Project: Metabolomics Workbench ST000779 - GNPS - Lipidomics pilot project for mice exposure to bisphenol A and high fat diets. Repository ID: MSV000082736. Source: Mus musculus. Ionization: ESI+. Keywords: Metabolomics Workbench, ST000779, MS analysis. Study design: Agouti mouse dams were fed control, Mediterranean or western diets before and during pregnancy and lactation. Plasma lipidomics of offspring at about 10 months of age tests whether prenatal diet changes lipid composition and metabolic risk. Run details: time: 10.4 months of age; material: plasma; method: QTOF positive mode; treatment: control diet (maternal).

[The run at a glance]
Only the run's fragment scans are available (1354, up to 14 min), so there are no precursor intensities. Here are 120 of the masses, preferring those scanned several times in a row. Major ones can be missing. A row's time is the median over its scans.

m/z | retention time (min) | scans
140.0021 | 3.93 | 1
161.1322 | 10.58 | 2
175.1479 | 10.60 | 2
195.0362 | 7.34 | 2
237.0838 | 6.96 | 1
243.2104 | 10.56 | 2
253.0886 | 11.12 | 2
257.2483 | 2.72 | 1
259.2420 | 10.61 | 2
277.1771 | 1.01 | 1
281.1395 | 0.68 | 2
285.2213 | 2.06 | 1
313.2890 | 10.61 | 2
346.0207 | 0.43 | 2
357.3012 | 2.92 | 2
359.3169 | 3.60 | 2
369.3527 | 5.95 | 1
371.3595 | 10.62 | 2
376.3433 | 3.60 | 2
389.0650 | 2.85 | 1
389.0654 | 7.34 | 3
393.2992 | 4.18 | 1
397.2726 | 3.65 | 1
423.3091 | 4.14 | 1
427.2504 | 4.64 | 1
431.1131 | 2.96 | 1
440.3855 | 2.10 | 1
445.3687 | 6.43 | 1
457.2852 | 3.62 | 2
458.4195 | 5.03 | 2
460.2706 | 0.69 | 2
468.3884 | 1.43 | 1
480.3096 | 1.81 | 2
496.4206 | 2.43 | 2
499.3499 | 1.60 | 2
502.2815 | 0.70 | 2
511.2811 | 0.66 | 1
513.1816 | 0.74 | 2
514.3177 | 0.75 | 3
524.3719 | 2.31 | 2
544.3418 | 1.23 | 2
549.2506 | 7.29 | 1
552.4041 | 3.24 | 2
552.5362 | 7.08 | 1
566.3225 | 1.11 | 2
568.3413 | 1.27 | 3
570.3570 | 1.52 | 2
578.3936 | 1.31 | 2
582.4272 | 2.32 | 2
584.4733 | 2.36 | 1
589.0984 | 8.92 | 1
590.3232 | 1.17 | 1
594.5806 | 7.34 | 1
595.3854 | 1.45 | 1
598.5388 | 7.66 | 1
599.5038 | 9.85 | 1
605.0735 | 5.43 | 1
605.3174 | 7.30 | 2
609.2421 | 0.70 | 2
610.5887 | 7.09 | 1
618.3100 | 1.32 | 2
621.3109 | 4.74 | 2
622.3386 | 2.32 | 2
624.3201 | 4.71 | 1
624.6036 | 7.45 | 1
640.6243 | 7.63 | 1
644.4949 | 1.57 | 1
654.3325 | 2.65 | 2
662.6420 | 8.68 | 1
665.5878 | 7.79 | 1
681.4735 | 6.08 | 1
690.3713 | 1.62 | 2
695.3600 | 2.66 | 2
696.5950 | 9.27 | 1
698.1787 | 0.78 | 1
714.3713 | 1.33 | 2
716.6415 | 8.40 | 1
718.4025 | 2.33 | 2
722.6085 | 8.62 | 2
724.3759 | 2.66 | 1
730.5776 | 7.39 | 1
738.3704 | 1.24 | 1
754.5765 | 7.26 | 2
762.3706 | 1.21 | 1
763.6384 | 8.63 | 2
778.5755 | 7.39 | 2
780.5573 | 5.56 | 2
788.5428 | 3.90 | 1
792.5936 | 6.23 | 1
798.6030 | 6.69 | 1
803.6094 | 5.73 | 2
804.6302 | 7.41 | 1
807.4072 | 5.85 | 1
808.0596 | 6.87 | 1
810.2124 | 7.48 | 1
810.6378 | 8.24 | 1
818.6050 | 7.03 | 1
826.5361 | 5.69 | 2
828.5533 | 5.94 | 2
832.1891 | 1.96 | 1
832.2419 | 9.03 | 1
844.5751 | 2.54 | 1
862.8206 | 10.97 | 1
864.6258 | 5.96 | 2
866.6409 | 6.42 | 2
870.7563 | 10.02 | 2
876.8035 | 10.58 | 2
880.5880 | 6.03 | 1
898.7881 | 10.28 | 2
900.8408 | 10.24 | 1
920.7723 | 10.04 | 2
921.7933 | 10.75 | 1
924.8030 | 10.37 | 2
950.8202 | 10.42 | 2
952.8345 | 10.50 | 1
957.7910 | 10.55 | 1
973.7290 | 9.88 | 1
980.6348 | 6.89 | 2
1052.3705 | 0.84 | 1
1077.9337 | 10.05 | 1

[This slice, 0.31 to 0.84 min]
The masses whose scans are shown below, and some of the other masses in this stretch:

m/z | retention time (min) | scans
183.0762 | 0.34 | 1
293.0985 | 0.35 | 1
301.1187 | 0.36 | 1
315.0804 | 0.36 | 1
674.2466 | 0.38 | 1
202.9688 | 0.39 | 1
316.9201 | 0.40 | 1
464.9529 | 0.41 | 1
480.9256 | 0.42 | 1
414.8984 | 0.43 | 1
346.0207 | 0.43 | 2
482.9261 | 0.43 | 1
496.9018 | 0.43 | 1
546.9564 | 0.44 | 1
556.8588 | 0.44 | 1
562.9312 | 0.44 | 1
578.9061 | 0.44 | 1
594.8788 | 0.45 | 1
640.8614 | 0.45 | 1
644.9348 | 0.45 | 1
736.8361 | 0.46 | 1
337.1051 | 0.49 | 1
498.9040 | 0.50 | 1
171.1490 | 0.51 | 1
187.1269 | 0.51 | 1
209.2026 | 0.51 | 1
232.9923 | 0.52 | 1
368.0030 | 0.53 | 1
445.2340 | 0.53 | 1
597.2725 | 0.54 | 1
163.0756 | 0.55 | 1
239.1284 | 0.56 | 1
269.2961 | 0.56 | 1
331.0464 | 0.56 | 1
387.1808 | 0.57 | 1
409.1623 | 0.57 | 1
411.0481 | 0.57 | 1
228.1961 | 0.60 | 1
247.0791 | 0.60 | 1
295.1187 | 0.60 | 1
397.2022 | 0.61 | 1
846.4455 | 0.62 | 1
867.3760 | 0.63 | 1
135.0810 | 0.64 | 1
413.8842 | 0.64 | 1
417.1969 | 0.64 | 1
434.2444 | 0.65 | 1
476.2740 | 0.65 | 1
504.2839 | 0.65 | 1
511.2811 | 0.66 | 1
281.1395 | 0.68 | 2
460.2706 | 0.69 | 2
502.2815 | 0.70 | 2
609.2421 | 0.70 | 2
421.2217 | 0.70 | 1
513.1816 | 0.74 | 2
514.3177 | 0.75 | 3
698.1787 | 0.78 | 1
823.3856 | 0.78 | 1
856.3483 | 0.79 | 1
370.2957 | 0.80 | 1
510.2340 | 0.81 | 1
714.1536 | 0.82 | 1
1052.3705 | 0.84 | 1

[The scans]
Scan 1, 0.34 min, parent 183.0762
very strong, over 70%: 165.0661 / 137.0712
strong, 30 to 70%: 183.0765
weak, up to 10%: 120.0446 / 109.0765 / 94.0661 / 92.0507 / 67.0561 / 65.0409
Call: Composition C8H11N2O3+; not identified further. Confidence 1.00.
Peak formulas, by exact mass:
m/z 183.0765 C8H11N2O3+ precursor
m/z 165.0661 C8H9N2O2+ (loss of H2O)
m/z 137.0712 C7H9N2O+ (loss of CH2O2)
m/z 109.0765 C6H9N2+ (loss of C2H2O3)
m/z 92.0507 C6H6N+ (loss of C2H5NO3)

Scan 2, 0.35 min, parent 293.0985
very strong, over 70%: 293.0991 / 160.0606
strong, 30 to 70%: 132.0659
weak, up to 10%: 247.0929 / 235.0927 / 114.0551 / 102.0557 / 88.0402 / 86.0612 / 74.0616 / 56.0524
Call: Neutral formula C10H16N2O8 ([M+H]+); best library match EDTA, SMILES O=C(O)CN(CCN(CC(=O)O)CC(=O)O)CC(=O)O.
Peak formulas, by exact mass:
m/z 293.0991 C10H17N2O8+ precursor
m/z 247.0929 C9H15N2O6+ (loss of CH2O2)
m/z 160.0606 C6H10NO4+ (*CCN(CC(=O)O)CC(=O)O)
m/z 132.0659 C5H10NO3+
m/z 114.0551 C5H8NO2+
m/z 102.0557 C4H8NO2+
m/z 88.0402 C3H6NO2+
m/z 86.0612 C4H8NO+

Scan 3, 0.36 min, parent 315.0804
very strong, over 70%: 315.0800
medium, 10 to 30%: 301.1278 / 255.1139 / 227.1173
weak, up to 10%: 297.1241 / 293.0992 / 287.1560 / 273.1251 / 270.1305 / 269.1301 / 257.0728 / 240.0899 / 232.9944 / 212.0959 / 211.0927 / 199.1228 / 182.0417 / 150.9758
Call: Comes out with scan 2, and the two masses fit one molecule, C10H16N2O8, as [M+H]+ there and [M+Na]+ here. So this ion is probably C10H16N2NaO8+.

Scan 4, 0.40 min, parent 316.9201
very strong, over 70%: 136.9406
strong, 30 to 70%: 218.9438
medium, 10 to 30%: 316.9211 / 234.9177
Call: Likely salt cluster ion: C4H9O8PNaK2+. Confidence 0.97.

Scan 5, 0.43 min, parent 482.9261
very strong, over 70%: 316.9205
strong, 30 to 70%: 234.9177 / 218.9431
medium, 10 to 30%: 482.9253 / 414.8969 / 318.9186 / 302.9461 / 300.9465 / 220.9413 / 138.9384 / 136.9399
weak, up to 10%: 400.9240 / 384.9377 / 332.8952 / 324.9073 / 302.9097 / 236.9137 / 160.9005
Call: Reads as inorganic or metal-containing ion. Confidence 0.80.

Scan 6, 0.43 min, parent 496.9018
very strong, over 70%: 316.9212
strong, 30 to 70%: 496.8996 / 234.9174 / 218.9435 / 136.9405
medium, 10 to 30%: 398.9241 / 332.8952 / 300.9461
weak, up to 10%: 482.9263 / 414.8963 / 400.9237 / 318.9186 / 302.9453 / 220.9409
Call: Reads as inorganic or metal-containing ion. Confidence 0.80.

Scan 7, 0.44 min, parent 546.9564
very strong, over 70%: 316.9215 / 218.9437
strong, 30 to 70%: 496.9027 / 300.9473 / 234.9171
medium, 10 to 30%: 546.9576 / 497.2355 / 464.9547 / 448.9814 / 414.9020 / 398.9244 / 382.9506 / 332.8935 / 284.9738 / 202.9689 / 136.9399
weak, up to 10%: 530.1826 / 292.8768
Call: Reads as inorganic or metal-containing ion. Confidence 0.80.

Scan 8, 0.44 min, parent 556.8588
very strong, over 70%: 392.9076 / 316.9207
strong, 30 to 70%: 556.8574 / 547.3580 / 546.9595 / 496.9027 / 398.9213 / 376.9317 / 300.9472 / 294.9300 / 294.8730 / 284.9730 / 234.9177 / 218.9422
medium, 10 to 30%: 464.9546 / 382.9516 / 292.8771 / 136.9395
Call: Reads as inorganic or metal-containing ion. Confidence 0.65.

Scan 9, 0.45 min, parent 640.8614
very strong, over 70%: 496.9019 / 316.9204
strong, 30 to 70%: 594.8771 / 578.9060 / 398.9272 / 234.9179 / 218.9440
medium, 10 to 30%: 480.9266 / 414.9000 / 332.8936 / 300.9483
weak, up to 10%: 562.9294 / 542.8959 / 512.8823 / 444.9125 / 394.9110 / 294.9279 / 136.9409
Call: Reads as inorganic or metal-containing ion. Confidence 0.65.

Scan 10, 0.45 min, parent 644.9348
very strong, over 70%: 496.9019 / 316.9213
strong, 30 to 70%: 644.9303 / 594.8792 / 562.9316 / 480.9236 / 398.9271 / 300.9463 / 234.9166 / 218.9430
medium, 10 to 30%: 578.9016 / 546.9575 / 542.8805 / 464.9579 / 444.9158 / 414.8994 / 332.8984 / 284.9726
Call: Reads as inorganic or metal-containing ion. Confidence 0.80.

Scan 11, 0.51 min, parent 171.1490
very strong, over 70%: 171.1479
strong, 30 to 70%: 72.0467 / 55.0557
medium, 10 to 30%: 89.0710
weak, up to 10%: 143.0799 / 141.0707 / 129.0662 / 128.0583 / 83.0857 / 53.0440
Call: Fragments with one fitting formula: 89.0710 C3H9N2O+, 83.0857 C6H11+. Formula: undetermined. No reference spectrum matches.

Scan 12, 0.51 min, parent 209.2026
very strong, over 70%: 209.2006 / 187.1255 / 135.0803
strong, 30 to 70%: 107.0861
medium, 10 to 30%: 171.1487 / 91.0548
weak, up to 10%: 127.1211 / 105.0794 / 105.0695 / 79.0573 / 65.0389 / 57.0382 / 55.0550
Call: Fragments with one fitting formula: 107.0861 C8H11+. Formula: undetermined. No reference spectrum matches.

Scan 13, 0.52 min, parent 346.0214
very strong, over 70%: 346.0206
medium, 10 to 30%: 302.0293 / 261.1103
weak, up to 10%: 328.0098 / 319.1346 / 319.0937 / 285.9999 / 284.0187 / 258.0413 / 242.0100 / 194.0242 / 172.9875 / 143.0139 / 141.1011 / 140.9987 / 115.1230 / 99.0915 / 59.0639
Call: Precursor loses C2H4O2 to 285.9999. Fragments with one fitting formula: 115.1230 C6H15N2+, 99.0915 C5H11N2+. Formula: undetermined. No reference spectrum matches.

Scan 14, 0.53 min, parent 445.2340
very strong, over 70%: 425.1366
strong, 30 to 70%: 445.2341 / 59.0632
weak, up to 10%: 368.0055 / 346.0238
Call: Composition C24H33N2O6+; not identified further. Another ion of the same compound would help confirm this. Much of the strong signal is not assigned to this ion.

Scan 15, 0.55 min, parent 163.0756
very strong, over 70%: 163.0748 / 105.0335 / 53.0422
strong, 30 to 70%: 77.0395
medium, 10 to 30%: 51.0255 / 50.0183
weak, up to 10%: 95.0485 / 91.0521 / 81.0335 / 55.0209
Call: Composition C10H11O2+; not identified further. May be an in-source fragment. Confidence 0.91.
Peak formulas, by exact mass:
m/z 163.0748 C10H11O2+ precursor
m/z 105.0335 C7H5O+ (loss of C3H6O)
m/z 95.0485 C6H7O+ (loss of C4H4O)
m/z 81.0335 C5H5O+ (loss of C5H6O)
m/z 77.0395 C6H5+ (loss of C4H6O2)

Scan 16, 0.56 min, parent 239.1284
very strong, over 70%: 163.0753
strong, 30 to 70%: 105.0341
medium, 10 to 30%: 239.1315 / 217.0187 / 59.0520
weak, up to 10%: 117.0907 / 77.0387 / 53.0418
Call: Likely formula C13H18O4 ([M+H]+, ion C13H19O4+). Confidence 0.97. Class: Benzene and substituted derivatives.
Peak formulas, by exact mass:
m/z 239.1315 C13H19O4+ precursor
m/z 163.0753 C10H11O2+ (loss of C3H8O2)
m/z 105.0341 C7H5O+
Possible structures for C13H18O4 [M+H]+ (probability):
1-(2-hydroxypropoxy)propan-2-yl benzoate, CC(O)COCC(C)OC(=O)c1ccccc1 (0.18)
1-(1-hydroxypropan-2-yloxy)propan-2-yl benzoate, CC(CO)OCC(C)OC(=O)c1ccccc1 (0.05)
2-(2-hydroxypropoxy)propyl benzoate, CC(O)COC(C)COC(=O)c1ccccc1 (0.03)
3-(3-hydroxypropoxy)propyl benzoate, O=C(OCCCOCCCO)c1ccccc1 (0.03)
something else (0.71)

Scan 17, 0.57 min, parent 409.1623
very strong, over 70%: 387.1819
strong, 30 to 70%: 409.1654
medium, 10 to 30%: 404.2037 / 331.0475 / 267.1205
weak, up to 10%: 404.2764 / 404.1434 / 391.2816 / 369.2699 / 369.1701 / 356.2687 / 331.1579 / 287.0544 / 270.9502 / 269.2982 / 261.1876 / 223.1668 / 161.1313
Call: Composition C22H26NaO6+; not identified further. Another ion of the same compound would help confirm this. Much of the strong signal is not assigned to this ion.

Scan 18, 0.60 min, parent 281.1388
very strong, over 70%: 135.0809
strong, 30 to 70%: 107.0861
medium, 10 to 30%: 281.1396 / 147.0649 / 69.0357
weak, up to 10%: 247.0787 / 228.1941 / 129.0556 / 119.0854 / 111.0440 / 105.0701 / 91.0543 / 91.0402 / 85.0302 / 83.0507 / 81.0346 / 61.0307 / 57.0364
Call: Composition C15H21O5+; not identified further. Confidence 1.00.
Peak formulas, by exact mass:
m/z 281.1396 C15H21O5+ precursor
m/z 147.0649 C6H11O4+
m/z 135.0809 C9H11O+
m/z 129.0556 C6H9O3+
m/z 119.0854 C9H11+
m/z 111.0440 C6H7O2+
m/z 107.0861 C8H11+
m/z 91.0543 C7H7+
Possible structures for C15H22O6 [M+H-H2O]+ (probability):
Cc1ccc(C2OC(CO)C(O)C(C(O)CO)O2)cc1C (0.27)
Cc1ccc(C2OCC(O)C(C(O)C(O)CO)O2)cc1C (0.09)
Cc1ccc(C2OCC(O)C(C(O)C(O)CO)O2)c(C)c1 (0.07)
something else (0.57)

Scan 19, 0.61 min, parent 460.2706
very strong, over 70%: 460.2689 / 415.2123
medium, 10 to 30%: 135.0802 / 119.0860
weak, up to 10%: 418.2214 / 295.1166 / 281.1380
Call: Tentative composition C26H38NO6+. Confidence 0.59.
Peak formulas, by exact mass:
m/z 460.2689 C26H38NO6+ precursor
m/z 415.2123 C24H31O6+ (loss of C2H7N)
m/z 281.1380 C15H21O5+
m/z 135.0802 C9H11O+
m/z 119.0860 C9H11+

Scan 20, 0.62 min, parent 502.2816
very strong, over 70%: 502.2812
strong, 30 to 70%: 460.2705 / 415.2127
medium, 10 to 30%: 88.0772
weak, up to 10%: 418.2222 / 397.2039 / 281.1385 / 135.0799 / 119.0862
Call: Precursor loses C2H2O to 460.2705. Fragments with one fitting formula: 119.0862 C9H11+. Formula: undetermined. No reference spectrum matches.

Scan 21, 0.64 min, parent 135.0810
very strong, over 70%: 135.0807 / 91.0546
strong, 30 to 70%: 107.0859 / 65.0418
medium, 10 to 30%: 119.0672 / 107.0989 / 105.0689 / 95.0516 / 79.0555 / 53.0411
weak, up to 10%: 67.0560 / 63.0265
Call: Tentative composition C9H11O+. The call may need more than this one scan. Confidence 0.82.
Peak formulas, by exact mass:
m/z 135.0807 C9H11O+ precursor
m/z 107.0859 C8H11+ (loss of CO)
m/z 91.0546 C7H7+ (loss of C2H4O)
m/z 79.0555 C6H7+ (loss of C3H4O)
Possible structures for C9H10O [M+H]+ (probability):
3,4-Dimethylbenzaldehyde, Cc1ccc(C=O)cc1C (0.07)
2,4-Dimethylbenzaldehyde, Cc1ccc(C=O)c(C)c1 (0.07)
something else (0.86)

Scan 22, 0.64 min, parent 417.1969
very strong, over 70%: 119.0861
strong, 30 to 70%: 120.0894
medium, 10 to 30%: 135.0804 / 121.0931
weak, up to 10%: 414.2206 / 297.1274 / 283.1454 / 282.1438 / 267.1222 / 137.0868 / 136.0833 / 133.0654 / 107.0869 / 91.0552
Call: Fragments with one fitting formula: 119.0861 C9H11+. Candidate ion formulas, none certain: C21H29N4O3S+ 0.10. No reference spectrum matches.

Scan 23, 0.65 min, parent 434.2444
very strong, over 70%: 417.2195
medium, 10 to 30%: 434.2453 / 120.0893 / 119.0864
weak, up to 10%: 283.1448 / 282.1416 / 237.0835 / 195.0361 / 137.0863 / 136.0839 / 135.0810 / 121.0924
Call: Precursor loses NH3 to 417.2195. Fragments with one fitting formula: 135.0810 C9H11O+, 119.0864 C9H11+. Formula: undetermined. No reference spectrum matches.

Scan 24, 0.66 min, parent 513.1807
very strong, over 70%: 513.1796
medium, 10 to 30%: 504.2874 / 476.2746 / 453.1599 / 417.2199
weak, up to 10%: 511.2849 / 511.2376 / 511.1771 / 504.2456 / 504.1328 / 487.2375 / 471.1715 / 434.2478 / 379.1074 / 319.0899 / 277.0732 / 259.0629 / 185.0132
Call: Precursor loses C2H2O to 471.1715, C2H4O2 to 453.1599. Formula: undetermined. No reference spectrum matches.

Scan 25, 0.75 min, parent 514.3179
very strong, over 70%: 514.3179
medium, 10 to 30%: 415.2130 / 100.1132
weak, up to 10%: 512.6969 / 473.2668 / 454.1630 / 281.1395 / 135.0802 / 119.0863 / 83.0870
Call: Fragments with one fitting formula: 119.0863 C9H11+, 100.1132 C6H14N+. Formula: undetermined. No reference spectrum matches.

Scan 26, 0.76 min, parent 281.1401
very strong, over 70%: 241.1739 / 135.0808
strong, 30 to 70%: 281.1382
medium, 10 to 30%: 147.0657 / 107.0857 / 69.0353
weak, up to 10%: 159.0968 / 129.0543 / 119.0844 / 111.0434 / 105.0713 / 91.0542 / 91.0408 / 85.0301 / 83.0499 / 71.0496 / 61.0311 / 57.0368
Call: Tentative composition C15H21O5+. Confidence 0.59.
Peak formulas, by exact mass:
m/z 281.1382 C15H21O5+ precursor
m/z 147.0657 C6H11O4+
m/z 135.0808 C9H11O+
m/z 129.0543 C6H9O3+
m/z 107.0857 C8H11+
m/z 91.0542 C7H7+
m/z 83.0499 C5H7O+

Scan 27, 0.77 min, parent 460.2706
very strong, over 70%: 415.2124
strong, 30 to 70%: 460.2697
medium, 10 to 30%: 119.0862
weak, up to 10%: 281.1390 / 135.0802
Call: Tentative composition C26H38NO6+. Confidence 0.59.
Peak formulas, by exact mass:
m/z 460.2697 C26H38NO6+ precursor
m/z 415.2124 C24H31O6+ (loss of C2H7N)
m/z 281.1390 C15H21O5+
m/z 135.0802 C9H11O+
m/z 119.0862 C9H11+

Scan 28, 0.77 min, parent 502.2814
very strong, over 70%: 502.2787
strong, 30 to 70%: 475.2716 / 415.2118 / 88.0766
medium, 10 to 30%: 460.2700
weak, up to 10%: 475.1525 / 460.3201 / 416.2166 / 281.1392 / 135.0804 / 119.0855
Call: Precursor loses HCN to 475.2716, C2H2O to 460.2700. Candidate ion formulas, none certain: C28H40NO7+ 0.79. If C28H40NO7+: fragment formulas: 475.2716 C27H39O7+, 460.2700 C26H38NO6+, 415.2118 C24H31O6+, 281.1392 C15H21O5+, 135.0804 C9H11O+, 119.0855 C9H11+, 88.0766 C4H10NO+. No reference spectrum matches.

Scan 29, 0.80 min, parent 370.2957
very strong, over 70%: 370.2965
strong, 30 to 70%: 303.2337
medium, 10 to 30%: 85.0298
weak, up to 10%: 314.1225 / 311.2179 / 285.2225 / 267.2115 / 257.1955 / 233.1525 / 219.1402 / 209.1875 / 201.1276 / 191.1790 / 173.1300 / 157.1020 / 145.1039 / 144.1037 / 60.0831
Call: Composition C21H40NO4+; not identified further. Confidence 0.94.
Peak formulas, by exact mass:
m/z 370.2965 C21H40NO4+ precursor
m/z 303.2337 C20H31O2+
m/z 285.2225 C20H29O+
m/z 267.2115 C20H27+
m/z 201.1276 C14H17O+
m/z 191.1790 C14H23+
m/z 157.1020 C12H13+

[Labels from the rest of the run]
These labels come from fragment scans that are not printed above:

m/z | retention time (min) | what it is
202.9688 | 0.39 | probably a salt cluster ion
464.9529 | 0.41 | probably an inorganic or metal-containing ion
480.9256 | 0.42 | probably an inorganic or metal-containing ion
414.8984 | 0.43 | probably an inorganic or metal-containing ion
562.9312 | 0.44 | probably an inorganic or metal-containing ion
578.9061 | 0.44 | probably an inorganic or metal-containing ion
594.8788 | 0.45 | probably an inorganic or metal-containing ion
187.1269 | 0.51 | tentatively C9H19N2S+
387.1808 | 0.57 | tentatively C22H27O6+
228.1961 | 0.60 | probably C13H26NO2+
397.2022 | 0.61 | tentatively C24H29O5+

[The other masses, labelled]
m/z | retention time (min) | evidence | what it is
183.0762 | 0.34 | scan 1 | C8H11N2O3+
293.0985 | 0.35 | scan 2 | putatively EDTA, C10H16N2O8 [M+H]+, usually a lab contaminant
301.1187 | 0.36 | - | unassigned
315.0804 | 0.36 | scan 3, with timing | probably [M+Na]+ of the molecule that gives 293.0985 (putatively EDTA), usually a lab contaminant
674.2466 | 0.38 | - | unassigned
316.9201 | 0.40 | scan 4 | probably a salt cluster ion
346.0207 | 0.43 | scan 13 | unassigned
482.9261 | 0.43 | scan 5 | probably an inorganic or metal-containing ion
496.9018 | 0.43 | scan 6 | probably an inorganic or metal-containing ion
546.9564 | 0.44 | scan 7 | probably an inorganic or metal-containing ion
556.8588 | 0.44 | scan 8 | probably an inorganic or metal-containing ion
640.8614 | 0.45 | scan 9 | probably an inorganic or metal-containing ion
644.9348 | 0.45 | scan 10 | probably an inorganic or metal-containing ion
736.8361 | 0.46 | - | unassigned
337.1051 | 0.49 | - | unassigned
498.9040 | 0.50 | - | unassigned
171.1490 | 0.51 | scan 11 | unassigned
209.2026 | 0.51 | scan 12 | unassigned
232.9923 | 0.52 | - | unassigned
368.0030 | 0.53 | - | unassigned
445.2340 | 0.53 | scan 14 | probably C24H33N2O6+ (the spectrum may be mixed)
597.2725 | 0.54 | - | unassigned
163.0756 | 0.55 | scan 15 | probably C10H11O2+
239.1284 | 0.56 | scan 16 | probably C13H18O4 [M+H]+
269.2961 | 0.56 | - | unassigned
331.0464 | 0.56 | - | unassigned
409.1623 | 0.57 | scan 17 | probably C22H26NaO6+ (the spectrum may be mixed)
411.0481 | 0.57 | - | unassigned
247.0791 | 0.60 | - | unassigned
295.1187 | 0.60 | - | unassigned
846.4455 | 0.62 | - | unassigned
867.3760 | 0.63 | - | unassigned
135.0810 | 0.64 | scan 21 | tentatively C9H11O+
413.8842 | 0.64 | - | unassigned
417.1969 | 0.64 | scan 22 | unassigned
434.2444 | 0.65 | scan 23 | unassigned
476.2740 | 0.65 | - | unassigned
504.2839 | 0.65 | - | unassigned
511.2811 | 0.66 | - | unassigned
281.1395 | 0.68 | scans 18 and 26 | C15H21O5+
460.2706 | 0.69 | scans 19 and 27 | tentatively C26H38NO6+
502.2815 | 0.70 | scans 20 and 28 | unassigned
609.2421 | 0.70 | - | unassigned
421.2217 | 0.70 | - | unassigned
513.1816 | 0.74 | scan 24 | unassigned
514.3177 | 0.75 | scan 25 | unassigned
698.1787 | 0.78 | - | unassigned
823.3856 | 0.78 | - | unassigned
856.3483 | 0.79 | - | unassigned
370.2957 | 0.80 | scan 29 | C21H40NO4+
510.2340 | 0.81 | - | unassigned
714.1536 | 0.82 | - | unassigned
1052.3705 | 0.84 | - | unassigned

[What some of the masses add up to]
- At 0.35 min, 2 masses probably come from one molecule, putatively EDTA (C10H16N2O8), usually a lab contaminant: 293.0985 [M+H]+ and 315.0804 [M+Na]+.